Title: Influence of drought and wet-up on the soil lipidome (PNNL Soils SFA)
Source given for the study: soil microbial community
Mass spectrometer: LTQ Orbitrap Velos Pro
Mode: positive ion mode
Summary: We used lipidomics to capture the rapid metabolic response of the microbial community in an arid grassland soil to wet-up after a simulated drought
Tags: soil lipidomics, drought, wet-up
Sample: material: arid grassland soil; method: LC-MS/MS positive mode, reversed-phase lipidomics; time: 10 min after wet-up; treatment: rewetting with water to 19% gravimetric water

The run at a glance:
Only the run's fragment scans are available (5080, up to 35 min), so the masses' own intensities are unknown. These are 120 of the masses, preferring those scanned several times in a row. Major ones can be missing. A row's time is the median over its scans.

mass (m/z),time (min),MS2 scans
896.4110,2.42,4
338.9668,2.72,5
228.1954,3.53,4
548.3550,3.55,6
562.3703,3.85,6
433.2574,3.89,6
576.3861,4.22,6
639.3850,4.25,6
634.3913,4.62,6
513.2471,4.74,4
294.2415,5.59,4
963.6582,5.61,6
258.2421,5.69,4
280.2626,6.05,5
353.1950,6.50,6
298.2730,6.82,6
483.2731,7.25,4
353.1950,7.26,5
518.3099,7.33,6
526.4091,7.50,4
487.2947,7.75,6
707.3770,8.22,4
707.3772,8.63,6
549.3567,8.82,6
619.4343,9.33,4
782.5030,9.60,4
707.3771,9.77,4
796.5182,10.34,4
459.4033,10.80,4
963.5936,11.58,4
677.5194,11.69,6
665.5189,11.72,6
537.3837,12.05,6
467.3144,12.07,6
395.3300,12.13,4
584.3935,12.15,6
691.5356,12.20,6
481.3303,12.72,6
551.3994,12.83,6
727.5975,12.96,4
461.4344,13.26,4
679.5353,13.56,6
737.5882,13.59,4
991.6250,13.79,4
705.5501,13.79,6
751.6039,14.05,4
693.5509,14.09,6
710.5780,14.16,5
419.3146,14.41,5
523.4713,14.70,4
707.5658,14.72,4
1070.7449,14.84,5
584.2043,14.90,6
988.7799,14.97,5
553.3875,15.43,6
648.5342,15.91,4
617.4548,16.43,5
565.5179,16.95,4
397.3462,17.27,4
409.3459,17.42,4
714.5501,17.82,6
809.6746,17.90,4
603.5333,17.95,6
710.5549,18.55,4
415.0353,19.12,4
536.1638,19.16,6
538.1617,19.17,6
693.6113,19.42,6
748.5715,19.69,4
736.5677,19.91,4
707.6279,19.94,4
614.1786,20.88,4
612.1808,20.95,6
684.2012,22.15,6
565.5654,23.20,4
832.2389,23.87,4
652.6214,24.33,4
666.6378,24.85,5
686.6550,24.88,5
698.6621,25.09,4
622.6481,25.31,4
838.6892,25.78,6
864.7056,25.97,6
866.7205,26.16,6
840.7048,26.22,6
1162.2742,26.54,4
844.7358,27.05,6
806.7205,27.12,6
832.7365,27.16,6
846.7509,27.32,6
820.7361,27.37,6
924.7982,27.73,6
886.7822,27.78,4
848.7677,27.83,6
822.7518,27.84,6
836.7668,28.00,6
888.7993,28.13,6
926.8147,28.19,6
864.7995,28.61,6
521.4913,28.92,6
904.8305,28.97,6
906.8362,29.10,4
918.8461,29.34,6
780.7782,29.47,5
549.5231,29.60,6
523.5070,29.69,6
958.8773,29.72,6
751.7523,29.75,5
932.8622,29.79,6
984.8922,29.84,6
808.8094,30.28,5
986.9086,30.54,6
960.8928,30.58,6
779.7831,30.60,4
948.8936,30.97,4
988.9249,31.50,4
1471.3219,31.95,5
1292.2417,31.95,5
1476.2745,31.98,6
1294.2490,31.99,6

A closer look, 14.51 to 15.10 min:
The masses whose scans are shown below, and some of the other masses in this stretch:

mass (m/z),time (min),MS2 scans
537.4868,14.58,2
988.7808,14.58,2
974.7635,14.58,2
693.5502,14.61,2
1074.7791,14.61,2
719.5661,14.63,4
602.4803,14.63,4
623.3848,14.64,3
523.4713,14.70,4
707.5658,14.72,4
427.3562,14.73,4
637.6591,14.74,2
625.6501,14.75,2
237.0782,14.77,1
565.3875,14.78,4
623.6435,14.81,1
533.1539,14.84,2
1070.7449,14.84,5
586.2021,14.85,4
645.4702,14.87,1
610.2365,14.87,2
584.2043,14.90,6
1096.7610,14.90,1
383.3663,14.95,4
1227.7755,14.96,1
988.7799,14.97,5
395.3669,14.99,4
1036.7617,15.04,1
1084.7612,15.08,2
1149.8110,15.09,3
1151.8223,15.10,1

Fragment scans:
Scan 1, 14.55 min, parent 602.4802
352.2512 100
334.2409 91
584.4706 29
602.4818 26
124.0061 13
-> Best ion formula, uncertain: C34H68NO5S+. A better scan would help confirm this.
Peak formulas, by exact mass:
  124.0061: C2H6NO3S+
  334.2409: C17H36NO3S+
  352.2512: C17H38NO4S+
  584.4706: C34H66NO4S+
  602.4818: precursor

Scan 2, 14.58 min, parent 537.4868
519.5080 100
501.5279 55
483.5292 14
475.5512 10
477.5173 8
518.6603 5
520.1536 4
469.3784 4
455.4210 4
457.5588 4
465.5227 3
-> The ion is C34H65O4+. A better scan would help confirm this. Much of the strong signal is not assigned to this ion.

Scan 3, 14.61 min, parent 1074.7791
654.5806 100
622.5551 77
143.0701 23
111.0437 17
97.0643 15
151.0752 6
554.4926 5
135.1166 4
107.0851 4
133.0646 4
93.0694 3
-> Low-mass fragments fit 151.0752 C9H11O2+, 143.0701 C7H11O3+, 111.0437 C6H7O2+, 97.0643 C6H9O+. No formula scored well. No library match.

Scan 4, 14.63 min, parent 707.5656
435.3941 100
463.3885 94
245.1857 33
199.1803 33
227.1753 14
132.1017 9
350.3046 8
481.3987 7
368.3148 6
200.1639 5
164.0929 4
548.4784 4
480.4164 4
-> Low-mass fragments fit 132.1017 C6H14NO2+. Candidate ion formulas, none certain: C40H75N4O6+, score 0.13. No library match.

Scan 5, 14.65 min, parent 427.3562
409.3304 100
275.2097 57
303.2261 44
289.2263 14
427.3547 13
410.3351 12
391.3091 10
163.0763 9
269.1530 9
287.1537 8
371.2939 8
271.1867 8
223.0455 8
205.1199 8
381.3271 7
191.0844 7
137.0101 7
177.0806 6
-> Best ion formula, uncertain: C29H47O2+. A better scan would help confirm this. Much of the strong signal is not assigned to this ion.

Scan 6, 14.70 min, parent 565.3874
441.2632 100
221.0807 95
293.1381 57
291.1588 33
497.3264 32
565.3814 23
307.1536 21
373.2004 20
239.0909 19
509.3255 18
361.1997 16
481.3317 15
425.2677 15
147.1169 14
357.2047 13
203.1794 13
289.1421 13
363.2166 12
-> Likely formula C36H52O5 ([M+H]+, ion C36H53O5+).
Peak formulas, by exact mass:
  147.1169: C11H15+
  203.1794: C15H23+
  221.0807: C12H13O4+
  239.0909: C12H15O5+
  289.1421: C17H21O4+
  291.1588: C17H23O4+
  293.1381: C16H21O5+
  307.1536: C17H23O5+
  357.2047: C22H29O4+
  361.1997: C21H29O5+
  363.2166: C21H31O5+
  373.2004: C22H29O5+
  425.2677: C27H37O4+
  441.2632: C27H37O5+
  481.3317: C31H45O4+
  497.3264: C31H45O5+
  509.3255: C32H45O5+
  565.3814: precursor
Ranked candidates for C36H52O5 [M+H]+:
  CCC(C)C(=O)C12C(=O)C3=C(OC(C)(C)C4OC34)C(CC=C(C)C)(CC(CC=C(C)C)C1(C)CCC=C(C)C)C2=O (in silico): 11%
  C=C(C)C=CCC1(C)C(CC=C(C)C)CC2(CC=C(C)C)C(=O)C3=C(OC(C(C)(C)O)C3)C1(C(=O)C(C)CC)C2=O (in silico): 3%
  none of these: 86%

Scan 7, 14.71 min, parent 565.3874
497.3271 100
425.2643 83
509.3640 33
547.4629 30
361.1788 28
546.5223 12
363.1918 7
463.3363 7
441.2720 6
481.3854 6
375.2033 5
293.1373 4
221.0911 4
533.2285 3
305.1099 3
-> Best ion formula, uncertain: C36H53O5+. A better scan would help confirm this.

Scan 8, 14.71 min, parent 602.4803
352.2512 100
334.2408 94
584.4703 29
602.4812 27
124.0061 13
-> Best ion formula, uncertain: C34H68NO5S+. A better scan would help confirm this.
Peak formulas, by exact mass:
  124.0061: C2H6NO3S+
  334.2408: C17H36NO3S+
  352.2512: C17H38NO4S+
  584.4703: C34H66NO4S+
  602.4812: precursor
Ranked candidates for C34H69NO6S [M+H-H2O]+:
  Sulfobacin A, CC(C)CCCCCCCCCCCC(O)CC(=O)NC(CS(=O)(=O)O)C(O)CCCCCCCCCCCC(C)C: 14%
  none of these: 86%

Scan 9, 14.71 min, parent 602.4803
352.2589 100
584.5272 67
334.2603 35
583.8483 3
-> Best ion formula, uncertain: C34H68NO5S+. A better scan would help confirm this. Much of the strong signal is not assigned to this ion.

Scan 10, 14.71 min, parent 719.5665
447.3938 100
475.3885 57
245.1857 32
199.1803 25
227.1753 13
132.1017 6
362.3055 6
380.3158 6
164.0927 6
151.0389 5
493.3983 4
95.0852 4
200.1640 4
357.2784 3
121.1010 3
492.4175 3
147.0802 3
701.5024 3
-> Low-mass fragments fit 164.0927 C7H10N5+, 132.1017 C6H14NO2+. Candidate ion formulas, none certain: C39H80N2O7P+, score 0.28. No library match.

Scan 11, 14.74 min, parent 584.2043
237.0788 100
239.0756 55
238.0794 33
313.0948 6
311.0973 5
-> Candidate ion formulas, none certain: C29H34N3O8S+, score 0.13. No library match.

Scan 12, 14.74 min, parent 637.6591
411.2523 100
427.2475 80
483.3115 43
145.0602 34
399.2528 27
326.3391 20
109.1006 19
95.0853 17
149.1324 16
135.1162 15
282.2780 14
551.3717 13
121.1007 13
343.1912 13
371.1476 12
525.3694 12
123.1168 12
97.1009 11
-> Low-mass fragments fit 149.1324 C11H17+, 145.0602 C5H9N2O3+, 135.1162 C10H15+, 123.1168 C9H15+, 121.1007 C9H13+, 109.1006 C8H13+, 97.1009 C7H13+, 95.0853 C7H11+. No formula scored well. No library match.

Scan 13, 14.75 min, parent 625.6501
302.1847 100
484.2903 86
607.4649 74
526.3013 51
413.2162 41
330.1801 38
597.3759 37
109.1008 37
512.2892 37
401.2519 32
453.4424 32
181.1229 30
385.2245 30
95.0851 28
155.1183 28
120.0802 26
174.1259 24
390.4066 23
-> Low-mass fragments fit 120.0802 C8H10N+, 109.1008 C8H13+, 95.0851 C7H11+. Possible markers: 120.0802 (phenylalanine immonium). No formula scored well. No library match.

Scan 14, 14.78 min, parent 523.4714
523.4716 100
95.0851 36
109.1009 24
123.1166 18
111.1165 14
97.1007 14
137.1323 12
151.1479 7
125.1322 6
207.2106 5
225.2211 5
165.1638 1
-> Best ion formula, uncertain: C33H63O4+.
Peak formulas, by exact mass:
  95.0851: C7H11+
  97.1007: C7H13+
  109.1009: C8H13+
  111.1165: C8H15+
  123.1166: C9H15+
  125.1322: C9H17+
  137.1323: C10H17+
  151.1479: C11H19+
  165.1638: C12H21+
  207.2106: C15H27+
  225.2211: C15H29O+
  523.4716: precursor

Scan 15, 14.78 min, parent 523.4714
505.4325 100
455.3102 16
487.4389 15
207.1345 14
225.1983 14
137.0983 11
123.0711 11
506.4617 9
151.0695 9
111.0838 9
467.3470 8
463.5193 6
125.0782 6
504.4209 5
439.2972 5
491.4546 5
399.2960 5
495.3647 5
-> The ion is C33H63O4+. A better scan would help confirm this.

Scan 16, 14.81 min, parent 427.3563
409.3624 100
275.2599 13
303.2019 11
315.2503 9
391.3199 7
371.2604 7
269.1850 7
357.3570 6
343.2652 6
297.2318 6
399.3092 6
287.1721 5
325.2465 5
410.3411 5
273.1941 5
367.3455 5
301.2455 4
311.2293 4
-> The ion is C29H47O2+. A better scan would help confirm this. Much of the strong signal is not assigned to this ion.

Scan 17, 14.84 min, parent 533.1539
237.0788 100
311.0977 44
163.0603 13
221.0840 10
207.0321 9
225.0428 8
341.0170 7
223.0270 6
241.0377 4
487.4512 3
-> Candidate ion formulas, none certain: C20H29N4O11S+, score 0.10. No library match.

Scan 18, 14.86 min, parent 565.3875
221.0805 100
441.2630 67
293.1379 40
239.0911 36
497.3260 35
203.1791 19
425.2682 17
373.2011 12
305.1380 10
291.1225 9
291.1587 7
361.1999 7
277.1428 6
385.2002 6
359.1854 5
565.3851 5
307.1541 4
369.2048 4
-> Likely formula C36H52O5 ([M+H]+, ion C36H53O5+).
Peak formulas, by exact mass:
  203.1791: C15H23+
  221.0805: C12H13O4+
  239.0911: C12H15O5+
  277.1428: C16H21O4+
  291.1225: C16H19O5+
  291.1587: C17H23O4+
  293.1379: C16H21O5+
  305.1380: C17H21O5+
  307.1541: C17H23O5+
  359.1854: C21H27O5+
  361.1999: C21H29O5+
  373.2011: C22H29O5+
  385.2002: C23H29O5+
  425.2682: C27H37O4+
  441.2630: C27H37O5+
  497.3260: C31H45O5+
  565.3851: precursor
Ranked candidates for C36H52O5 [M+H]+:
  CCC(C)C(=O)C12C(=O)C3=C(OC(C)(C)C4OC34)C(CC=C(C)C)(CC(CC=C(C)C)C1(C)CCC=C(C)C)C2=O (in silico): 14%
  none of these: 86%

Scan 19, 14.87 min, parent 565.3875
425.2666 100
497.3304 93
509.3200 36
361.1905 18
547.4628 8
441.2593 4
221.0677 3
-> Best ion formula, uncertain: C36H53O5+. A better scan would help confirm this.

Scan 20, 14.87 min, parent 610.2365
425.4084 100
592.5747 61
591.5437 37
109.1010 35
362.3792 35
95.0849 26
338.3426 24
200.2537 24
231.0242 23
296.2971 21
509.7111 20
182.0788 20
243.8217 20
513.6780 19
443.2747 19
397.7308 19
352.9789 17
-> Low-mass fragments fit 109.1010 C8H13+, 95.0849 C7H11+. No formula scored well. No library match.

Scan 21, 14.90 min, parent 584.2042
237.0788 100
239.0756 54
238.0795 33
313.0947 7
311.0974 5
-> Candidate ion formulas, none certain: C29H34N3O8S+, score 0.16. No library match.

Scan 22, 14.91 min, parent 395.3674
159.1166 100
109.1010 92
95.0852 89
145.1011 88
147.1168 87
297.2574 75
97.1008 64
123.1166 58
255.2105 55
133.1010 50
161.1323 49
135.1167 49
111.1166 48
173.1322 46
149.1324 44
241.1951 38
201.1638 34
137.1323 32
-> Candidate ion formulas, none certain: C29H47+, score 0.55. Assuming C29H47+: fragment formulas: 297.2574 C22H33+, 255.2105 C19H27+, 241.1951 C18H25+, 201.1638 C15H21+, 173.1322 C13H17+, 161.1323 C12H17+, 159.1166 C12H15+, 149.1324 C11H17+, 147.1168 C11H15+, 145.1011 C11H13+, 137.1323 C10H17+, 135.1167 C10H15+, 133.1010 C10H13+, 123.1166 C9H15+, 111.1166 C8H15+, 109.1010 C8H13+, 97.1008 C7H13+, 95.0852 C7H11+. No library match.

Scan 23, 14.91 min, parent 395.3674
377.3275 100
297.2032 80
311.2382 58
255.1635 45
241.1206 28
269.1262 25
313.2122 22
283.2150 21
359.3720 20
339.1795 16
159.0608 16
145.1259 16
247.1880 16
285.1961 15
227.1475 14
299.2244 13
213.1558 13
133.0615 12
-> Best ion formula, uncertain: C29H47+. A better scan would help confirm this. Much of the strong signal is not assigned to this ion.

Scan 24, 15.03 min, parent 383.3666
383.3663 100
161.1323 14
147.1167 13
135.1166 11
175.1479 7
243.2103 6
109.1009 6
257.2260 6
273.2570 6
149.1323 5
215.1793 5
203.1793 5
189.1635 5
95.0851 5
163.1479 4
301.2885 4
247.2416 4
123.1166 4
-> The ion is C28H47+. Class: Steroids and steroid derivatives.
Peak formulas, by exact mass:
  95.0851: C7H11+
  109.1009: C8H13+
  123.1166: C9H15+
  135.1166: C10H15+
  147.1167: C11H15+
  149.1323: C11H17+
  161.1323: C12H17+
  163.1479: C12H19+
  175.1479: C13H19+
  189.1635: C14H21+
  203.1793: C15H23+
  215.1793: C16H23+
  243.2103: C18H27+
  247.2416: C18H31+
  257.2260: C19H29+
  273.2570: C20H33+
  301.2885: C22H37+
  383.3663: precursor

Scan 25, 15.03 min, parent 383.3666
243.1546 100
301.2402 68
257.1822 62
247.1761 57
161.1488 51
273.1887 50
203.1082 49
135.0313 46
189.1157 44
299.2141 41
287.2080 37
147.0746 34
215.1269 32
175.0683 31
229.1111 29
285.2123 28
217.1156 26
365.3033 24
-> The ion is C28H47+. A better scan would help confirm this. Much of the strong signal is not assigned to this ion.

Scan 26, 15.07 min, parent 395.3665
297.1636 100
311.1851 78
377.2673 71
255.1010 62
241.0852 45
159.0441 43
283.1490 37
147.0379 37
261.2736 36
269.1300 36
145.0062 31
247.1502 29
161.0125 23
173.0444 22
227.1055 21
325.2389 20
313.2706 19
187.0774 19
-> Best ion formula, uncertain: C29H47+. A better scan would help confirm this. Much of the strong signal is not assigned to this ion.

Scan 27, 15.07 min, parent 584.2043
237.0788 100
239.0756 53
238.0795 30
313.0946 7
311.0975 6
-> Candidate ion formulas, none certain: C29H34N3O8S+, score 0.14. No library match.

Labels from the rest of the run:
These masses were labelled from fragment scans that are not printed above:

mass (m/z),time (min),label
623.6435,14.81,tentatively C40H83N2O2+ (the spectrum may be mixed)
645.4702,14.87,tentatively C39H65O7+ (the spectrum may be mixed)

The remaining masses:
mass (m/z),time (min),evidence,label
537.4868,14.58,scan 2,probably C34H65O4+ (the spectrum may be mixed)
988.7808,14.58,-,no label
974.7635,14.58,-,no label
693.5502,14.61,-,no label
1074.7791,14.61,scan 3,no label
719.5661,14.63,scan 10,no label
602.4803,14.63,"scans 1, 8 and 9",tentatively C34H68NO5S+
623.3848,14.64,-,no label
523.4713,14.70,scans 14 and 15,tentatively C33H63O4+
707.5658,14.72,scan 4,no label
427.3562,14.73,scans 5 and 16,tentatively C29H47O2+ (the spectrum may be mixed)
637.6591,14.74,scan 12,no label
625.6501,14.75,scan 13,no label
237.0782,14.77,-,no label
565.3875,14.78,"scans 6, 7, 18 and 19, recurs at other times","probably C36H52O5 [M+H]+ (perhaps background, or a peak's tail)"
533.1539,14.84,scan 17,no label
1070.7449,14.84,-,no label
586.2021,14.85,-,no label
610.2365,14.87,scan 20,no label
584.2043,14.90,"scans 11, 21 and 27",no label
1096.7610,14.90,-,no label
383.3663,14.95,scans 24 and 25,C28H47+
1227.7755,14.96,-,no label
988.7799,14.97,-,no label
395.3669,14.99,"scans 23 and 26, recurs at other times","tentatively C29H47+ (the spectrum may be mixed) (perhaps background, or a peak's tail)"
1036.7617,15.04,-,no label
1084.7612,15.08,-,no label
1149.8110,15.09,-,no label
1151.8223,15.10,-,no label